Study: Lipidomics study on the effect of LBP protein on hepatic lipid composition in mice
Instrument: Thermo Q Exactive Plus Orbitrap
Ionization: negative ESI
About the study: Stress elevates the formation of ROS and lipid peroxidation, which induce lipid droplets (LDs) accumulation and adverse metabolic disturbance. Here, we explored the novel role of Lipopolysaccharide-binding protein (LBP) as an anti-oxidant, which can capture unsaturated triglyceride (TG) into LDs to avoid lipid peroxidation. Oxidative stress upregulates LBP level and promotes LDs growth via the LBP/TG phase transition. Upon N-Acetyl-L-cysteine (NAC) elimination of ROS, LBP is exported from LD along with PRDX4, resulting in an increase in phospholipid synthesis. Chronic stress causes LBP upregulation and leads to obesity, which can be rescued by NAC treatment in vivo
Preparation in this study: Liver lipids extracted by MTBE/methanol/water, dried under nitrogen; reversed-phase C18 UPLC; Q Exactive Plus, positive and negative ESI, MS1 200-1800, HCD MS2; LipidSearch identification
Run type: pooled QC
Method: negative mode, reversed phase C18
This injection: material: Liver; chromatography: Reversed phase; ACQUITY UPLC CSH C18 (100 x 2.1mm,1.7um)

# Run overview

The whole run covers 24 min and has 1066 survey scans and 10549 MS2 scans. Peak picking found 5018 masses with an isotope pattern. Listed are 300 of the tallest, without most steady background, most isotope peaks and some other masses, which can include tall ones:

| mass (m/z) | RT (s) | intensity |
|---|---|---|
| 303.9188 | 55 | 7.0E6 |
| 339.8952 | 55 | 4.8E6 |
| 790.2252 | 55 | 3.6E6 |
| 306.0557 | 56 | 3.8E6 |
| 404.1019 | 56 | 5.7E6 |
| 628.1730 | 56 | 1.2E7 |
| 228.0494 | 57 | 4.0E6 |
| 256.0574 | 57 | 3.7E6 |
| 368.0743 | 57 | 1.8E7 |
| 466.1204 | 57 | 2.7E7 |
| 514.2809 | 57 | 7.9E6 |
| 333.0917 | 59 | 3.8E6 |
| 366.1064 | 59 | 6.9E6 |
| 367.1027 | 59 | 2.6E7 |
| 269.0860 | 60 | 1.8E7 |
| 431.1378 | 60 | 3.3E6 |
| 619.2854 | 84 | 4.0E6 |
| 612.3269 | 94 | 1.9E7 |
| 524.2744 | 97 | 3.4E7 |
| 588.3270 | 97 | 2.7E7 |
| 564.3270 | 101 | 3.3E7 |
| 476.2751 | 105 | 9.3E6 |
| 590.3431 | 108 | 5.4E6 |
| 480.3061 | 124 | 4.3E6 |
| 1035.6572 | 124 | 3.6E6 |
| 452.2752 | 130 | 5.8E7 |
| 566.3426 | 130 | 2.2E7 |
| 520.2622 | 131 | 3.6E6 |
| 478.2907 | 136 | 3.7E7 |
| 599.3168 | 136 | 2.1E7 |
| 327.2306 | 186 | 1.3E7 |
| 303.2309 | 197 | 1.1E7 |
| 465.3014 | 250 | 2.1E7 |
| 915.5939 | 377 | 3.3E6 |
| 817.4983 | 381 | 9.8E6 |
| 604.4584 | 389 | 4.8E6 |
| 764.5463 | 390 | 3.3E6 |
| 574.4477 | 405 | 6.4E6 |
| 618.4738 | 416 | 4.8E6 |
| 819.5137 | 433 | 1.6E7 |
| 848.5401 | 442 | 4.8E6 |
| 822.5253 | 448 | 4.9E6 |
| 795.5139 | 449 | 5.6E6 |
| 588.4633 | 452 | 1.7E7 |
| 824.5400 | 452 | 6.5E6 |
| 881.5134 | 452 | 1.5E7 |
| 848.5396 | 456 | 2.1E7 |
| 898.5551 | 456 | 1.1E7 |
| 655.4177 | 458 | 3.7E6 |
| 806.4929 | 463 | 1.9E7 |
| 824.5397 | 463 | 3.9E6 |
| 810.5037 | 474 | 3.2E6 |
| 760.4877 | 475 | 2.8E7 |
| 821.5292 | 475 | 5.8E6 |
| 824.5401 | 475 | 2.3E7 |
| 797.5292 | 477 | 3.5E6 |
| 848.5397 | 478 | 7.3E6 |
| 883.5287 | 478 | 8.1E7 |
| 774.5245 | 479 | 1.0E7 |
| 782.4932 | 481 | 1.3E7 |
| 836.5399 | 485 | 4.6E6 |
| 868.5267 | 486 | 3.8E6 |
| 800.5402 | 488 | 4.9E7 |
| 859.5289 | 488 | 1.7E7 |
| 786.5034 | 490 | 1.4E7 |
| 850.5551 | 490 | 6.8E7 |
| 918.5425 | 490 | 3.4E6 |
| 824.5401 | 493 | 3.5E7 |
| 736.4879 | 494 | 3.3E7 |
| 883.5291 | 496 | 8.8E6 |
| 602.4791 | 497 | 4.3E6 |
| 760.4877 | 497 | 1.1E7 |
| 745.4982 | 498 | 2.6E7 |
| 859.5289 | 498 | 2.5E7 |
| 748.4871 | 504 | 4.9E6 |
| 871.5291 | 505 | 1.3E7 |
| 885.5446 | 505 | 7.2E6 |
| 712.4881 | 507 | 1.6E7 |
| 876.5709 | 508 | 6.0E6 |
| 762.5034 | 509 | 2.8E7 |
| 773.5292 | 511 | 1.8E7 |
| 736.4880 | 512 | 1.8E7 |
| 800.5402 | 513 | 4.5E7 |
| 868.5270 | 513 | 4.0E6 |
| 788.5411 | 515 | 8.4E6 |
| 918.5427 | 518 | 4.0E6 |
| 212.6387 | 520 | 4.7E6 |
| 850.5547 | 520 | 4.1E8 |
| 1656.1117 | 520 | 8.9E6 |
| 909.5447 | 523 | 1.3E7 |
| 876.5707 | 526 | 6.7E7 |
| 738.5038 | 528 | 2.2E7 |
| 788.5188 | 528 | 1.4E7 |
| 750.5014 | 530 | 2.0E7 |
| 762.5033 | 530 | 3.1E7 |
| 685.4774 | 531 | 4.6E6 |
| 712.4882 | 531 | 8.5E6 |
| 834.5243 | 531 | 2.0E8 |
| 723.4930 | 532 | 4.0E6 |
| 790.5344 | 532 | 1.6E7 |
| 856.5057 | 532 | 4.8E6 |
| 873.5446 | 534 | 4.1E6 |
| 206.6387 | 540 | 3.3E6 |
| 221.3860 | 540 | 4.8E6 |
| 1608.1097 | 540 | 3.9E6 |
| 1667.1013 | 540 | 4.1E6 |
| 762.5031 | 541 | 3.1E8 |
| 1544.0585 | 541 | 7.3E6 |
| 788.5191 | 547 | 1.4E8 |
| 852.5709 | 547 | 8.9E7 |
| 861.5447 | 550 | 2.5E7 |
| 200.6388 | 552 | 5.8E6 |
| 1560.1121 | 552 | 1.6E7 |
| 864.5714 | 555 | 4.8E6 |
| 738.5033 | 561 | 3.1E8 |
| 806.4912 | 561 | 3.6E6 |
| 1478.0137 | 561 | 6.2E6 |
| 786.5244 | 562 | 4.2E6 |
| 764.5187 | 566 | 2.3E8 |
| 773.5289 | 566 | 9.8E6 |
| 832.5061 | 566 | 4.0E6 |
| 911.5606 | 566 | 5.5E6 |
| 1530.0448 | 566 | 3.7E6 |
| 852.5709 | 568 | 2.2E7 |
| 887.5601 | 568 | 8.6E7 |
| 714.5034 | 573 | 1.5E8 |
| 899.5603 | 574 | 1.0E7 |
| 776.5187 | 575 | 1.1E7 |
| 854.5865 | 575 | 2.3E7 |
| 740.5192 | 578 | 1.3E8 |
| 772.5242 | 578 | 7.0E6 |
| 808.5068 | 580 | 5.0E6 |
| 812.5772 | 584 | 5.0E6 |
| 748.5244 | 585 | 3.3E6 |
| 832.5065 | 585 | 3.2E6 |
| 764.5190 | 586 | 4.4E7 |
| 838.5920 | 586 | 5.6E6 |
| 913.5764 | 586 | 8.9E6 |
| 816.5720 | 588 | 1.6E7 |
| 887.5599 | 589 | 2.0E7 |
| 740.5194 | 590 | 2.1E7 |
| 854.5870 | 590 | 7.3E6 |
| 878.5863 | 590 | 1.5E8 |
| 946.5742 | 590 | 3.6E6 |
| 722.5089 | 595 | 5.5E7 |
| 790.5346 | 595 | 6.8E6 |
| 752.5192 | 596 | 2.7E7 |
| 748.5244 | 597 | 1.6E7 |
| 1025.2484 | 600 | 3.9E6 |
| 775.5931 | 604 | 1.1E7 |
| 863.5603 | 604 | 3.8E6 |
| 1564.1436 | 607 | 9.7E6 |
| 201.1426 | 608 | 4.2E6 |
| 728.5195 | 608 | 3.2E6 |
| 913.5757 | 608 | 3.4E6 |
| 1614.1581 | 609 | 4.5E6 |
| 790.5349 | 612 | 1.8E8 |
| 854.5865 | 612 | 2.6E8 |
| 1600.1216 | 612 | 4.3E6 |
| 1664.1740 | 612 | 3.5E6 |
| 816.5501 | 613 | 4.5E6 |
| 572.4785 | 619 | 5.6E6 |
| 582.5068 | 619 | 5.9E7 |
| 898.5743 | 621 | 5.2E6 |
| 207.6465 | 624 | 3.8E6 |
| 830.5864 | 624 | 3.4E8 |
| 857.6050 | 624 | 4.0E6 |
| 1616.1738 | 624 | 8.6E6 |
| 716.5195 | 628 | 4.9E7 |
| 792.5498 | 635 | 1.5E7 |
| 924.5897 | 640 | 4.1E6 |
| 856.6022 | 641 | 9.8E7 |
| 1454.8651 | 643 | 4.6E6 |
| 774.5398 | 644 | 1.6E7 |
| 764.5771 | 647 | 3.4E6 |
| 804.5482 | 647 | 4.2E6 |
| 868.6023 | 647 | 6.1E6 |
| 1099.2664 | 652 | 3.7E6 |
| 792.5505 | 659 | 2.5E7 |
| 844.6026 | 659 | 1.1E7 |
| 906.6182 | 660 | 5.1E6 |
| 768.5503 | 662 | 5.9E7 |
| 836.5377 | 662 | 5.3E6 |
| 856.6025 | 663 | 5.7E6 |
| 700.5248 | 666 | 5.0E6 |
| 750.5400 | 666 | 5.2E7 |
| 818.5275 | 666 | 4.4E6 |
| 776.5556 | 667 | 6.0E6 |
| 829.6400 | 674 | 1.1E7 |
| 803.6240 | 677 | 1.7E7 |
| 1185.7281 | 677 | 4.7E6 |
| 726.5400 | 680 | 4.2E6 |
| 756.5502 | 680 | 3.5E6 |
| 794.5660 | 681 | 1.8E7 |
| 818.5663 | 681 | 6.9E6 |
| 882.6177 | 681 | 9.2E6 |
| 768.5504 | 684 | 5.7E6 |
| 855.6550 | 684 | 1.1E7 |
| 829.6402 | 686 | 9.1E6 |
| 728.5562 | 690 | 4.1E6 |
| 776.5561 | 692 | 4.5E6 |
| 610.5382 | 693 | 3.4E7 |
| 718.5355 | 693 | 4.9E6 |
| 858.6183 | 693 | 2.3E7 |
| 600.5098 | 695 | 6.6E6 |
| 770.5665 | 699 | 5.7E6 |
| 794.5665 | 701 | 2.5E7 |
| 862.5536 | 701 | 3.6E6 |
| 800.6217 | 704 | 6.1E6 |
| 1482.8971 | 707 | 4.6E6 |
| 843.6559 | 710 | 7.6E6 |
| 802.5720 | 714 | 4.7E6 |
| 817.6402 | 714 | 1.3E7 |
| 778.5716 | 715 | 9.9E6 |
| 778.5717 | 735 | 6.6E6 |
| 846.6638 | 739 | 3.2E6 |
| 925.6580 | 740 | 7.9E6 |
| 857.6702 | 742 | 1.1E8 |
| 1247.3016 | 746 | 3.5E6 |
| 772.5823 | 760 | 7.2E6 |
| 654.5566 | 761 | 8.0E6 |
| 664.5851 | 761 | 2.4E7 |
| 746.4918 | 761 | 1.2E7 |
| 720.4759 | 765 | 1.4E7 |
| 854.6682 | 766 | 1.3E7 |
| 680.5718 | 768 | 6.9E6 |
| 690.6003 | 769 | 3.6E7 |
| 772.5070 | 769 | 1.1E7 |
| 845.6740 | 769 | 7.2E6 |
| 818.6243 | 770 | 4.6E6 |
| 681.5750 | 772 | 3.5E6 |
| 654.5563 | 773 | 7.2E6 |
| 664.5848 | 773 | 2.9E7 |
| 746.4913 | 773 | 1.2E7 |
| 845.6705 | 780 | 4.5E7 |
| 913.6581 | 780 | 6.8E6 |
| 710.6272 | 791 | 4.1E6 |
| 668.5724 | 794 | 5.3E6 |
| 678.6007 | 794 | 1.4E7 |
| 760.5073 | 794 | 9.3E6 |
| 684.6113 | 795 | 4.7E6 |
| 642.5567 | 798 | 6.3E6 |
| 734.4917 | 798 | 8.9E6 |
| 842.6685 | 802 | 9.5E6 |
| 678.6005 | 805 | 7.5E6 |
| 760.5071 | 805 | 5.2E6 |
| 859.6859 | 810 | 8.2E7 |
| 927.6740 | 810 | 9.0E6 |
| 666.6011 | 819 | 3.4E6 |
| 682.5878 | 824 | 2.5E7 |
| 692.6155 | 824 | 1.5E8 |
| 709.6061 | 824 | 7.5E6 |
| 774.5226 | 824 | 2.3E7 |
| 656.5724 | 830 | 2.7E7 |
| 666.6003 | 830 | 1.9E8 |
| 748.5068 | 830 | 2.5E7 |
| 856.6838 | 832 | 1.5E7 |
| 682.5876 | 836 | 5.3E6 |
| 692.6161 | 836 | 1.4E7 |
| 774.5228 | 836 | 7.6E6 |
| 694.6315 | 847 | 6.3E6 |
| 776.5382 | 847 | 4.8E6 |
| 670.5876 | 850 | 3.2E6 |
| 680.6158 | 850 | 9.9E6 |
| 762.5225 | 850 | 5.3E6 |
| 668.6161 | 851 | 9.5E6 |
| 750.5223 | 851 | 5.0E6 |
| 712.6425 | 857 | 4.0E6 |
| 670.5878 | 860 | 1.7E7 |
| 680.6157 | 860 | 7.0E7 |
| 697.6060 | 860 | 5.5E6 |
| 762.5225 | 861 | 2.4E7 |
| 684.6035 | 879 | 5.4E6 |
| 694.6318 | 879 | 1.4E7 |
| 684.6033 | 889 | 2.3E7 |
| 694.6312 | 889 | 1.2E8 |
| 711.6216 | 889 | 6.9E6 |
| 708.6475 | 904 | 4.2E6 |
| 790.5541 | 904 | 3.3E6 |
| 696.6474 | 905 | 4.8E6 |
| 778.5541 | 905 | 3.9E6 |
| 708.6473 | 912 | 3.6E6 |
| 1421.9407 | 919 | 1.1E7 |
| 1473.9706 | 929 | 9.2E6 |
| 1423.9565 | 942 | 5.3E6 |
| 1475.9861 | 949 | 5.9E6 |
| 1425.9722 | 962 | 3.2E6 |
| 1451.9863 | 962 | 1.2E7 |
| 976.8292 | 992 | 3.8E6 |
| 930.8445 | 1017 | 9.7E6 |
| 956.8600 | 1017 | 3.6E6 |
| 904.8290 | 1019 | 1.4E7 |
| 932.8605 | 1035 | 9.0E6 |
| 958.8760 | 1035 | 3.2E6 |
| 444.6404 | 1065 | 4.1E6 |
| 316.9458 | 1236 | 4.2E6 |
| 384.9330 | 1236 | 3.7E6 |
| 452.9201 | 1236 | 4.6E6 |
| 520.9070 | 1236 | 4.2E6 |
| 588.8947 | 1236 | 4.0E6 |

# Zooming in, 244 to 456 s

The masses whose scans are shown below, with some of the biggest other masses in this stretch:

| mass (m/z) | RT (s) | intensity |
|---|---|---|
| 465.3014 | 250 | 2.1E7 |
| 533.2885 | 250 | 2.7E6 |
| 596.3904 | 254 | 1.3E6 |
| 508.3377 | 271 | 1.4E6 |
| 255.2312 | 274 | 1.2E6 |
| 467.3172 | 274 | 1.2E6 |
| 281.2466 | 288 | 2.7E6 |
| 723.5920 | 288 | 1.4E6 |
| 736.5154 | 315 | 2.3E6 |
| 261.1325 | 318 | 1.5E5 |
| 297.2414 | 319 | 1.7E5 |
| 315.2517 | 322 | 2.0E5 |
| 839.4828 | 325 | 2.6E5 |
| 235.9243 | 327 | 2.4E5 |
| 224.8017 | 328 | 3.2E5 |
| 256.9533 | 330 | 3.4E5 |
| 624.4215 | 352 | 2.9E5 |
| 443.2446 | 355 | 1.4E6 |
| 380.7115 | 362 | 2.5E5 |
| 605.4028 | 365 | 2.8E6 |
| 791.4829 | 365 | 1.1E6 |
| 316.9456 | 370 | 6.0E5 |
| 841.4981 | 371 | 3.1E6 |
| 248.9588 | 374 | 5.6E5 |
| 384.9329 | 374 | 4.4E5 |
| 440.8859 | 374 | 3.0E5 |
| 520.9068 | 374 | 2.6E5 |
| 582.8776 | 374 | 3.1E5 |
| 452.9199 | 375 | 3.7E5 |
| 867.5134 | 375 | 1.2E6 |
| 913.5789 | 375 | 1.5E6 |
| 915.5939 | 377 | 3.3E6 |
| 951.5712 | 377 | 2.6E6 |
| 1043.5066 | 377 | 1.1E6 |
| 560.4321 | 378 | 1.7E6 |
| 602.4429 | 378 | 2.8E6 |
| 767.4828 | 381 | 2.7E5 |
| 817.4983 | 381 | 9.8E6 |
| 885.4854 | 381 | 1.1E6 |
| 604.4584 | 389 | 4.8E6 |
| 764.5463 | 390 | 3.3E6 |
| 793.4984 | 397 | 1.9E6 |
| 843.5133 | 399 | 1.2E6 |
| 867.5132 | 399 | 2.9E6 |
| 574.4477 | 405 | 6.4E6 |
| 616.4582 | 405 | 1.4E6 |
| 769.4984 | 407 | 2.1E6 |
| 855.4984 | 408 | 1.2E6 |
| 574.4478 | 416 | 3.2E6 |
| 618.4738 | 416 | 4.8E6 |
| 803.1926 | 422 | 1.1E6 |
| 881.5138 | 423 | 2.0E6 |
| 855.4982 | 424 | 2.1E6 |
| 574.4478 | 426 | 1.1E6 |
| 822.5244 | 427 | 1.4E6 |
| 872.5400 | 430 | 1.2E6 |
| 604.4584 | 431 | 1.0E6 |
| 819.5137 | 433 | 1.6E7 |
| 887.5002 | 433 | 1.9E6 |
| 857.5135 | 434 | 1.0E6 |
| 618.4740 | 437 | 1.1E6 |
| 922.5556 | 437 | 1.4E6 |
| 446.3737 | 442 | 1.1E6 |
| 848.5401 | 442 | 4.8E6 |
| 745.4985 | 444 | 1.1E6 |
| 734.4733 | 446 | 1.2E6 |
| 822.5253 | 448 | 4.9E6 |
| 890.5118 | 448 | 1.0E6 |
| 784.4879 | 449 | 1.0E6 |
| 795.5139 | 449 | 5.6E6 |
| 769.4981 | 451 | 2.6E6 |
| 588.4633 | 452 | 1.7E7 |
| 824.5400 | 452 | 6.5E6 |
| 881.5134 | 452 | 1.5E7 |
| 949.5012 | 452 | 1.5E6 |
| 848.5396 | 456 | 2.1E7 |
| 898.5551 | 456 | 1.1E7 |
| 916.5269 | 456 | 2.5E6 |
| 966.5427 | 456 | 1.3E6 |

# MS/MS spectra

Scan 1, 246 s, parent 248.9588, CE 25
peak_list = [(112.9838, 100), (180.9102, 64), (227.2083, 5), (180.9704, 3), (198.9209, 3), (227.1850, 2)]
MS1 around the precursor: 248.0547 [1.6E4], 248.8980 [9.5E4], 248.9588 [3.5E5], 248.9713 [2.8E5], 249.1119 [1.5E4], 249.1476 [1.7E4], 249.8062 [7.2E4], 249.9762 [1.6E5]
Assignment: Likely inorganic or metal-containing ion. A better scan would help confirm this. The spectrum may be mixed.

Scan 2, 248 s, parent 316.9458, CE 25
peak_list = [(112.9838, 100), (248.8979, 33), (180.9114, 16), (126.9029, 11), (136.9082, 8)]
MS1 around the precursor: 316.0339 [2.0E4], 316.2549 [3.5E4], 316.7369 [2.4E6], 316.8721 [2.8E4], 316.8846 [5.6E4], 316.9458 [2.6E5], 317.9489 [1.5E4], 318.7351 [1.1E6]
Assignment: Likely inorganic or metal-containing ion. The spectrum may be mixed.

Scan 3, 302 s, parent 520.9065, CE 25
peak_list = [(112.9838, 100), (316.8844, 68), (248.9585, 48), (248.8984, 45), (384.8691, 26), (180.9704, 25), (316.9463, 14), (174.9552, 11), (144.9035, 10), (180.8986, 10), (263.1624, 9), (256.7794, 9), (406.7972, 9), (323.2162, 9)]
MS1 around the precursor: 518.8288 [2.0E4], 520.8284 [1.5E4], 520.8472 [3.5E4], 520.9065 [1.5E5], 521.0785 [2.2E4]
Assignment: Likely inorganic or metal-containing ion.

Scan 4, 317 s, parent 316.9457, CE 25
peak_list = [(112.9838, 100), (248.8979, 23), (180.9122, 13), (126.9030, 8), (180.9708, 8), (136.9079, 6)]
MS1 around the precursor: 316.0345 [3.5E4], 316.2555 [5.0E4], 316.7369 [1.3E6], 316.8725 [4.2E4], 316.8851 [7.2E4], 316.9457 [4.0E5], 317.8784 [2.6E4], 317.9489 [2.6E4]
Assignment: Likely inorganic or metal-containing ion. The spectrum may be mixed.

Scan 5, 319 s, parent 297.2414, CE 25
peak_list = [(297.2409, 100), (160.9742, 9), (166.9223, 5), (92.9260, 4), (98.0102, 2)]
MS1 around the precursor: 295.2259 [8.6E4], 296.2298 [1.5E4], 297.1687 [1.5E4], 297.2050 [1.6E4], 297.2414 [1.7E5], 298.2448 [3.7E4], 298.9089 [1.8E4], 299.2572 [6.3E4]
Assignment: Composition C18H33O3-; not identified further. A better scan would help confirm this.

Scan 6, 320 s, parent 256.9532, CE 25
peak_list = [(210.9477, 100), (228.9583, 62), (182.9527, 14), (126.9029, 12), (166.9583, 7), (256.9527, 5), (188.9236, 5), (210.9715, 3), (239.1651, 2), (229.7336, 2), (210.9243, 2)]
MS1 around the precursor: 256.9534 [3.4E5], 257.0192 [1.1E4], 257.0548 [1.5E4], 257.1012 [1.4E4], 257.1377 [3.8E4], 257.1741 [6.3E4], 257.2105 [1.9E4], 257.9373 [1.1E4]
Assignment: Likely inorganic or metal-containing ion.

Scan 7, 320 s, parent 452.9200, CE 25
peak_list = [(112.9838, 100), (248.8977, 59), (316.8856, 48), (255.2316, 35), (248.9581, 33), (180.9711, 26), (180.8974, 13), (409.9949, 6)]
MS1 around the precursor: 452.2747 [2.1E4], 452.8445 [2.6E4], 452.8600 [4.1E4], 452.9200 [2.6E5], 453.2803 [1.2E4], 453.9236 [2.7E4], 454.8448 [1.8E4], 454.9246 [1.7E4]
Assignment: Likely inorganic or metal-containing ion.

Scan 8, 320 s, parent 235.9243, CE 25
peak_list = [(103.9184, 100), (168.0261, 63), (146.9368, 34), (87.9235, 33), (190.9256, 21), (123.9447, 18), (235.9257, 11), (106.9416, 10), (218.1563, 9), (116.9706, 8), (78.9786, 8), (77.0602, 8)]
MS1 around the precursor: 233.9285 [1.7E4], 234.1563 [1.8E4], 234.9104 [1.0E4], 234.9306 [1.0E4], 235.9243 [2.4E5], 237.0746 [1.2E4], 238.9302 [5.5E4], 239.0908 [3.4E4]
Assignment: Likely inorganic or metal-containing ion.

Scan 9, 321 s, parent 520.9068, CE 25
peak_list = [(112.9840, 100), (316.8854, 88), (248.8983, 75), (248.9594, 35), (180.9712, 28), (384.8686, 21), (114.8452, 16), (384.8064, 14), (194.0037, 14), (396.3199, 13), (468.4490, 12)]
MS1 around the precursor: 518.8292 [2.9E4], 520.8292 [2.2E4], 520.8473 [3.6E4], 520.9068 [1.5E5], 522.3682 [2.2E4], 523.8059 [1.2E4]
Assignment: Likely inorganic or metal-containing ion.

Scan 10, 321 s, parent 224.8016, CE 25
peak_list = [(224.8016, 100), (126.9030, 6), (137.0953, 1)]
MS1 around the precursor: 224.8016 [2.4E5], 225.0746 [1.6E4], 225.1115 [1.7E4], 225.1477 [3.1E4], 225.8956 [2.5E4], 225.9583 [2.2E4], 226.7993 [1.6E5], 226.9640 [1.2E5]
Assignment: Likely inorganic or metal-containing ion. A better scan would help confirm this.

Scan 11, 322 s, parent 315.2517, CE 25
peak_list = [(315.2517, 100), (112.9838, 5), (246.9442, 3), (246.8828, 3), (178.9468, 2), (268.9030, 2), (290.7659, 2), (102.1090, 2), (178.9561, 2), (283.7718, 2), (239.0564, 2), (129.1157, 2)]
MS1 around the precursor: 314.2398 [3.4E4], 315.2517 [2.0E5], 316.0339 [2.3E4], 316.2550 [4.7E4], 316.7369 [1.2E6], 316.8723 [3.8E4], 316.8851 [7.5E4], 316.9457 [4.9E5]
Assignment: Tentative composition C18H35O4-. A better scan would help confirm this.

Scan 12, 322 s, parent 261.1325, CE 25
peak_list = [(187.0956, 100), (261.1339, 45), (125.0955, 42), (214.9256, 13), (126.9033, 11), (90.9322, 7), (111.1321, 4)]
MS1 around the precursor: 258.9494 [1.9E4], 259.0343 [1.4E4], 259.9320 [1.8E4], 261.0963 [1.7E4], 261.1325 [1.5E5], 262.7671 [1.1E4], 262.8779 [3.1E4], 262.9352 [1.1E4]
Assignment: Tentative composition C12H21O6-. A better scan would help confirm this.
Peak assignments:
125.0955: C8H13O- (C4H8O5 lost)
187.0956: C9H15O4- (C3H6O2 lost)
261.1339: C12H21O6- precursor

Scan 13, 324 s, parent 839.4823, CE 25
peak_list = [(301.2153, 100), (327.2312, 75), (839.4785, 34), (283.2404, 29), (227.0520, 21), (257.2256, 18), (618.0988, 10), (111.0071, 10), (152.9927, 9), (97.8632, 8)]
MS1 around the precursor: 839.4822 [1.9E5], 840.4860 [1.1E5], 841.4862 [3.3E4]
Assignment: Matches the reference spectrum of PG 20:5_22:6: C48H73O10P, ion [M-H]-. Compound class: phosphatidylglycerol (or its isomer BMP).
Peak assignments:
257.2256: C19H29-
283.2404: C21H31-
301.2153: C20H29O2-
327.2312: C22H31O2-
839.4785: C48H72O10P- precursor

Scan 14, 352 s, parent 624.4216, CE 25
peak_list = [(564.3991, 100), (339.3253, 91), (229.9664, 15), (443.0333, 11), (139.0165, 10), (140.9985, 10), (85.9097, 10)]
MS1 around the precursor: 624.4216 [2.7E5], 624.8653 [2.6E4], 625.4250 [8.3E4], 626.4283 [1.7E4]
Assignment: [M+HCOO]- of LPC 22:0, C30H62NO7P (rule-based lipid annotation).
Peak assignments:
339.3253: C22H43O2-
564.3991: C29H59NO7P- (C2H4O2 lost)

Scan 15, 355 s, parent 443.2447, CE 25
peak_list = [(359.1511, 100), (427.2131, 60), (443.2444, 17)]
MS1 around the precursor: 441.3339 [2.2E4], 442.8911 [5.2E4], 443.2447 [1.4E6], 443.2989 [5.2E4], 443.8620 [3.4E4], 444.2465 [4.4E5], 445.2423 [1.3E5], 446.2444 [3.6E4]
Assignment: Formula only (level 4): C23H40O6S, [M-H]-.
Peak assignments:
359.1511: C17H27O6S- (C6H12 lost)
427.2131: C22H35O6S- (CH4 lost)
443.2444: C23H39O6S- precursor

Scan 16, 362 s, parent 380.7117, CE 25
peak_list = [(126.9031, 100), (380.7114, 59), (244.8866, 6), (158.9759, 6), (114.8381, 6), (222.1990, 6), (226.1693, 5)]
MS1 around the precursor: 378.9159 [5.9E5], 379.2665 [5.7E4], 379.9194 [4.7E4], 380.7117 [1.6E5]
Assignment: Likely inorganic or metal-containing ion.

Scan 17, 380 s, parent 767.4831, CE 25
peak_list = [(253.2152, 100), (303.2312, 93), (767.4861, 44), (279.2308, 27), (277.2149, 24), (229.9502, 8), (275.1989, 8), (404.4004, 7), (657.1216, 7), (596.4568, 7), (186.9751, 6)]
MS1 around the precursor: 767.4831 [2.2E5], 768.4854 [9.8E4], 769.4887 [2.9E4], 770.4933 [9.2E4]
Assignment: C42H72O10P-; most likely C42H73O10P as [M-H]-. No structure assigned. Likely class: Glycerophospholipids.
Peak assignments:
253.2152: C16H29O2-
275.1989: C18H27O2-
277.2149: C18H29O2-
279.2308: C18H31O2-
303.2312: C20H31O2-
767.4861: C42H72O10P- precursor

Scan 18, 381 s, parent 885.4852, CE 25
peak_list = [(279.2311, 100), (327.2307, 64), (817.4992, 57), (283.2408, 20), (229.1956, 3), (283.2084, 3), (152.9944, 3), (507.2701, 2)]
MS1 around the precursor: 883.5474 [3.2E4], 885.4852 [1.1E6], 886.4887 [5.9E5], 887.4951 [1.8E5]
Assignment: Tentative composition C47H75NaO12P-.
Peak assignments:
279.2311: C18H31O2-
283.2408: C21H31-
327.2307: C22H31O2-

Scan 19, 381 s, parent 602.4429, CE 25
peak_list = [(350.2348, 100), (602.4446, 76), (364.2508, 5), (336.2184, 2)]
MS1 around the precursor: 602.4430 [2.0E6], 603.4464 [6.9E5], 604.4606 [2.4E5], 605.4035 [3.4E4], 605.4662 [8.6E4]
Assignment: C33H64NO6S-; most likely C33H65NO6S as [M-H]-. No structure assigned. Likely class: Fatty Acyls.
Peak assignments:
350.2348: C17H36NO4S-
364.2508: C18H38NO4S-
602.4446: C33H64NO6S- precursor

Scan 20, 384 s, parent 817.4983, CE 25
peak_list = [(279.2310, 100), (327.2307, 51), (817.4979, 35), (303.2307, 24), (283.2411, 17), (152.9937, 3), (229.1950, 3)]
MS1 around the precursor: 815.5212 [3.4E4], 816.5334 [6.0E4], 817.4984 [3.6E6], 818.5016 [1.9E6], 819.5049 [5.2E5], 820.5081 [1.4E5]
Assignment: Lipid: PG 40:8 (C46H75O10P, [M-H]-).
Peak assignments:
279.2310: C18H31O2-
283.2411: C21H31-
303.2307: C20H31O2-
327.2307: C22H31O2-
817.4979: C46H74O10P- precursor

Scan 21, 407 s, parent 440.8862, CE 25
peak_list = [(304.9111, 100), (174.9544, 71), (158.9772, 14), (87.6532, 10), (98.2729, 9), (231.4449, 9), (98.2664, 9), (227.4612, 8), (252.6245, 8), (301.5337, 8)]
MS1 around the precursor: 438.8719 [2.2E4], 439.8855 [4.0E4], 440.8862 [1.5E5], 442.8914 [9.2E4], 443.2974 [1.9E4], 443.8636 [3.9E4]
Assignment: Likely inorganic or metal-containing ion. A better scan would help confirm this.

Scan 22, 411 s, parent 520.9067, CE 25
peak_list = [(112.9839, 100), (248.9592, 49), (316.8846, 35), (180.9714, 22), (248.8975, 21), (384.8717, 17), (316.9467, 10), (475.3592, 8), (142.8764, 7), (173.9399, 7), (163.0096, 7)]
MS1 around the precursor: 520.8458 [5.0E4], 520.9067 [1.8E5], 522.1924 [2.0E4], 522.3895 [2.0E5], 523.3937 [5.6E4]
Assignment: Likely inorganic or metal-containing ion.

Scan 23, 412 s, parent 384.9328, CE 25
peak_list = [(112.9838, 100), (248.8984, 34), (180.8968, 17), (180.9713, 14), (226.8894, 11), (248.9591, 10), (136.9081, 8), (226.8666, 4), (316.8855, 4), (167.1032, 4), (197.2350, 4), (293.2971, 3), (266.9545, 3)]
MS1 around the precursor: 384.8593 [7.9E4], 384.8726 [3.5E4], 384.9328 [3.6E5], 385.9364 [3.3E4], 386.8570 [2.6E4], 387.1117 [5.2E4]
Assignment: Likely inorganic or metal-containing ion.

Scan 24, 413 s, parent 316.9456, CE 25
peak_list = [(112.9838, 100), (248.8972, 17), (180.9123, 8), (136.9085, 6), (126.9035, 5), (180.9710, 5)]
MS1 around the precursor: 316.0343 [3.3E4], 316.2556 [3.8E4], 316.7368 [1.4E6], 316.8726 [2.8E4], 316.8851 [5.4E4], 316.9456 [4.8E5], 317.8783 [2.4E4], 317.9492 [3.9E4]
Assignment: Likely inorganic or metal-containing ion. The spectrum may be mixed.

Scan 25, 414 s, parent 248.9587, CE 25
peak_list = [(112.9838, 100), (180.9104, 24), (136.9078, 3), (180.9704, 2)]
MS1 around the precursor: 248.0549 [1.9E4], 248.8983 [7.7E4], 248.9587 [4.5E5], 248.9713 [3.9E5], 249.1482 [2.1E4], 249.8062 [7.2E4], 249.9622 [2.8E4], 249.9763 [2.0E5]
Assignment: Tentative composition C10H2O6P-. May be an in-source fragment. The spectrum may be mixed.

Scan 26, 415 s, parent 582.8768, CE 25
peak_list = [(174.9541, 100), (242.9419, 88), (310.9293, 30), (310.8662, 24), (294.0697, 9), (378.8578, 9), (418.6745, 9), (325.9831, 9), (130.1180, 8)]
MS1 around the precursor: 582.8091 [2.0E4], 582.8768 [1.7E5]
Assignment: Likely inorganic or metal-containing ion.

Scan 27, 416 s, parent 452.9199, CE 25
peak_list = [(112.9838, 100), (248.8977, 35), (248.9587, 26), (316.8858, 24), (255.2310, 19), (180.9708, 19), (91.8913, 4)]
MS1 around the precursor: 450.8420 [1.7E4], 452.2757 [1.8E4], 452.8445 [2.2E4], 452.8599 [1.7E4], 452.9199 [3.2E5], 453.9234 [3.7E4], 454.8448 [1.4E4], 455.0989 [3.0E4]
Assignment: Likely inorganic or metal-containing ion.

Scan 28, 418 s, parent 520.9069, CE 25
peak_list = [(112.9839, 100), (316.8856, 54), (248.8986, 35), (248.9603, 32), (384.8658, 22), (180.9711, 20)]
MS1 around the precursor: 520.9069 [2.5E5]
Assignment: Likely inorganic or metal-containing ion.

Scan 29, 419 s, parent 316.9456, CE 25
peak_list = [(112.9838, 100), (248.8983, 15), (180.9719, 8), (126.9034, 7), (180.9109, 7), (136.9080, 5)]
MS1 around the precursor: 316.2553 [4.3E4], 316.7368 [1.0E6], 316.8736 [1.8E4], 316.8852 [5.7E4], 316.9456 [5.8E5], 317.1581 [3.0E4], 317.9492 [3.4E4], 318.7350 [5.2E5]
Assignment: Likely inorganic or metal-containing ion. The spectrum may be mixed.

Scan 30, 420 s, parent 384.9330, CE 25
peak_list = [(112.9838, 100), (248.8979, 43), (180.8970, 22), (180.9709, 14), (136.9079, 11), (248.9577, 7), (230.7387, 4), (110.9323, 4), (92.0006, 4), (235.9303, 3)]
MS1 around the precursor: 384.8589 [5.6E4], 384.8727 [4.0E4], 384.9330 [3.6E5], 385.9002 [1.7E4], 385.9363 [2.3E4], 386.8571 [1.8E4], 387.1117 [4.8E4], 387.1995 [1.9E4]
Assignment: Likely inorganic or metal-containing ion.

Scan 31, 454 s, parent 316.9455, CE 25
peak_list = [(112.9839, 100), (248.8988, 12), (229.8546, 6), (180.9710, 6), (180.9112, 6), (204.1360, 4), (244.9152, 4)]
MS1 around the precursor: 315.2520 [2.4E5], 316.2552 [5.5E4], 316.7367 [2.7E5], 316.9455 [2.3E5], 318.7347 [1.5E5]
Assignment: Likely inorganic or metal-containing ion. The spectrum may be mixed.

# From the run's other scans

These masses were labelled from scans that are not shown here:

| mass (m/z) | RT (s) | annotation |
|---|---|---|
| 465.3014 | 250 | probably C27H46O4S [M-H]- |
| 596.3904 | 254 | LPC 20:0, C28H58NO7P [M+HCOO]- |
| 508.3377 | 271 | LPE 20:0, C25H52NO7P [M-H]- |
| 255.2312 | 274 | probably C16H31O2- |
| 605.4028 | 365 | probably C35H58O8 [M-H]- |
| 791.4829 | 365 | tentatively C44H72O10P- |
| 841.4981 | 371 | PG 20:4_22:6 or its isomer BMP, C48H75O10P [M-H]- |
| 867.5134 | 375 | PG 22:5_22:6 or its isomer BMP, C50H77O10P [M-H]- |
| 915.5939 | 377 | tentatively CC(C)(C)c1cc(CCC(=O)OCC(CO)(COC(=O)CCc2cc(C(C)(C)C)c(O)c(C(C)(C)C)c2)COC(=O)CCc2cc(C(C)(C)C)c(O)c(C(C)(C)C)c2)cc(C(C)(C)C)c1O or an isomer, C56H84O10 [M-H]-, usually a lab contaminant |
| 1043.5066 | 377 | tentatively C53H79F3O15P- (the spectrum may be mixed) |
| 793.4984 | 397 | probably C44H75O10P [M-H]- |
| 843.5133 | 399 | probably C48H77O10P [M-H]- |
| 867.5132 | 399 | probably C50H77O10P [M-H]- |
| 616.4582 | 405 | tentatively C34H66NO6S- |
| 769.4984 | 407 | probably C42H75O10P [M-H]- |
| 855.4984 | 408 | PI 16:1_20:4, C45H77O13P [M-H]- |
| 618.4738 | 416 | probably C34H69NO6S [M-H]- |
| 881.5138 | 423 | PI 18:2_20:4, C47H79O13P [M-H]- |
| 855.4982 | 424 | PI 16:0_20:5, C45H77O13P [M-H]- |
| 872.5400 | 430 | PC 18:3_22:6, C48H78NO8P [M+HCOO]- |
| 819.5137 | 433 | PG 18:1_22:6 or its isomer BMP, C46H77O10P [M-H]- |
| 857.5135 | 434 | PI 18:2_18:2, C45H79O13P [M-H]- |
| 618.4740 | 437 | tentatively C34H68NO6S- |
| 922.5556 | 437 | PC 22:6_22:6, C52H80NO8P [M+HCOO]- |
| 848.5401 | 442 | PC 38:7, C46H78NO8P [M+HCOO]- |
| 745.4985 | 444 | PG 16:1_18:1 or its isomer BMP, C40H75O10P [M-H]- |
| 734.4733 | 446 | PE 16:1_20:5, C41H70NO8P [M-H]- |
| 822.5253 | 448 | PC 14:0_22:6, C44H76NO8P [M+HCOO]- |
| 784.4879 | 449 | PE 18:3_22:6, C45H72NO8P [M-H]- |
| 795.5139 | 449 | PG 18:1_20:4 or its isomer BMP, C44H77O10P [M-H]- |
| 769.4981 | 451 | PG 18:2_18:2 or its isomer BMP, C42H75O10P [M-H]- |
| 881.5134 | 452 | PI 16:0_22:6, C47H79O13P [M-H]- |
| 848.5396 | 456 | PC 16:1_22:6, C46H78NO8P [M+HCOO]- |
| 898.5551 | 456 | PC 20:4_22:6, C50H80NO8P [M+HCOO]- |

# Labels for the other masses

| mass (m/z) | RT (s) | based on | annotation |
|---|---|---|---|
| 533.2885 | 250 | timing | probably [M-H+HCOONa]- of the molecule that gives 465.3014 (C27H46O4S) |
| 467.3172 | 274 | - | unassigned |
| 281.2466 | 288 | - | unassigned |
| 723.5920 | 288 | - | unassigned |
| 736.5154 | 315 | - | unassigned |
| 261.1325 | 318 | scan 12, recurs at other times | tentatively C12H21O6- (perhaps background, or a peak's tail) |
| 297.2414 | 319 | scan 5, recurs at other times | probably C18H33O3- (perhaps background, or a peak's tail) |
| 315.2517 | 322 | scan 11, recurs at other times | tentatively C18H35O4- (perhaps background, or a peak's tail) |
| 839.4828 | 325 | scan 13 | putatively PG 20:5_22:6 or its isomer BMP, C48H73O10P [M-H]- |
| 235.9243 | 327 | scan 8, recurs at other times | probably an inorganic or metal-containing ion (perhaps background, or a peak's tail) |
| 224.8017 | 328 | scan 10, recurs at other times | probably an inorganic or metal-containing ion (perhaps background, or a peak's tail) |
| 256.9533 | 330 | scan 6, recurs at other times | probably an inorganic or metal-containing ion (perhaps background, or a peak's tail) |
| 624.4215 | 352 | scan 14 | LPC 22:0, C30H62NO7P [M+HCOO]- |
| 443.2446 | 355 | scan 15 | probably C23H40O6S [M-H]- |
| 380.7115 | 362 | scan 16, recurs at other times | probably an inorganic or metal-containing ion (perhaps background, or a peak's tail) |
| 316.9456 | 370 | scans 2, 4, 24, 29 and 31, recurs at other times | probably an inorganic or metal-containing ion (perhaps background, or a peak's tail) |
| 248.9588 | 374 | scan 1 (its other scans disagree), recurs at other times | probably an inorganic or metal-containing ion (perhaps background, or a peak's tail) |
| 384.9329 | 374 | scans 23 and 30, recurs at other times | probably an inorganic or metal-containing ion (perhaps background, or a peak's tail) |
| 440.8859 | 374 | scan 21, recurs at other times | probably an inorganic or metal-containing ion (perhaps background, or a peak's tail) |
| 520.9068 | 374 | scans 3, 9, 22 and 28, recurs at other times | probably an inorganic or metal-containing ion (perhaps background, or a peak's tail) |
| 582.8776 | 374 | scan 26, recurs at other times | probably an inorganic or metal-containing ion (perhaps background, or a peak's tail) |
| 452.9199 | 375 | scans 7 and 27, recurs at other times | probably an inorganic or metal-containing ion (perhaps background, or a peak's tail) |
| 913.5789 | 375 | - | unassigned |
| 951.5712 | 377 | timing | probably [M+Cl]- of the molecule that gives 915.5939 (C56H84O10), usually a lab contaminant |
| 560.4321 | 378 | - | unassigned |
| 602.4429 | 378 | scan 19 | probably C33H65NO6S [M-H]- |
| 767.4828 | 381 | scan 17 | probably C42H73O10P [M-H]- |
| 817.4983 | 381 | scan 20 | PG 40:8 or its isomer BMP, C46H75O10P [M-H]- |
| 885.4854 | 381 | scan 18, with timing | probably [M-H+HCOONa]- of the molecule that gives 817.4983 (PG 40:8 or its isomer BMP) |
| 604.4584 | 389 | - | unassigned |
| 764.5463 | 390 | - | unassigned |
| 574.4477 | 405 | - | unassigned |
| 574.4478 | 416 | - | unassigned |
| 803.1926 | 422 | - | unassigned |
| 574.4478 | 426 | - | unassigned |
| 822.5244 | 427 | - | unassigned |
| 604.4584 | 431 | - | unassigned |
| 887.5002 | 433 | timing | probably [M-H+HCOONa]- of the molecule that gives 819.5137 (PG 18:1_22:6 or its isomer BMP) |
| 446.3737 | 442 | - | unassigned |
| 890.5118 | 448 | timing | probably [M+HCOO+HCOONa]- of the molecule that gives 822.5253 (PC 14:0_22:6) |
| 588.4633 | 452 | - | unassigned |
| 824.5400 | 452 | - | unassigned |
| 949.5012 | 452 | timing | probably [M-H+HCOONa]- of the molecule that gives 881.5134 (PI 16:0_22:6) |
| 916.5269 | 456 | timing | probably [M+HCOO+HCOONa]- of the molecule that gives 848.5396 (PC 16:1_22:6) |
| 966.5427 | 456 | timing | probably [M+HCOO+HCOONa]- of the molecule that gives 898.5551 (PC 20:4_22:6) |

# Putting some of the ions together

- At 250 s, 2 masses probably come from one molecule, C27H46O4S: 465.3014 [M-H]- and 533.2885 [M-H+HCOONa]-.
- At 377 s, 2 masses probably come from one molecule, tentatively CC(C)(C)c1cc(CCC(=O)OCC(CO)(COC(=O)CCc2cc(C(C)(C)C)c(O)c(C(C)(C)C)c2)COC(=O)CCc2cc(C(C)(C)C)c(O)c(C(C)(C)C)c2)cc(C(C)(C)C)c1O or an isomer (C56H84O10), usually a lab contaminant: 915.5939 [M-H]- and 951.5712 [M+Cl]-.
- At 381 s, 2 masses probably come from one molecule, PG 40:8 or its isomer BMP (C46H75O10P): 817.4983 [M-H]- and 885.4854 [M-H+HCOONa]-.
- At 433 s, 2 masses probably come from one molecule, PG 18:1_22:6 or its isomer BMP (C46H77O10P): 819.5137 [M-H]- and 887.5002 [M-H+HCOONa]-.
- At 448 s, 2 masses probably come from one molecule, PC 14:0_22:6 (C44H76NO8P): 822.5253 [M+HCOO]- and 890.5118 [M+HCOO+HCOONa]-.
- At 452 s, 2 masses probably come from one molecule, PI 16:0_22:6 (C47H79O13P): 881.5134 [M-H]- and 949.5012 [M-H+HCOONa]-.
- At 456 s, 2 masses probably come from one molecule, PC 16:1_22:6 (C46H78NO8P): 848.5396 [M+HCOO]- and 916.5269 [M+HCOO+HCOONa]-.
- At 456 s, 2 masses probably come from one molecule, PC 20:4_22:6 (C50H80NO8P): 898.5551 [M+HCOO]- and 966.5427 [M+HCOO+HCOONa]-.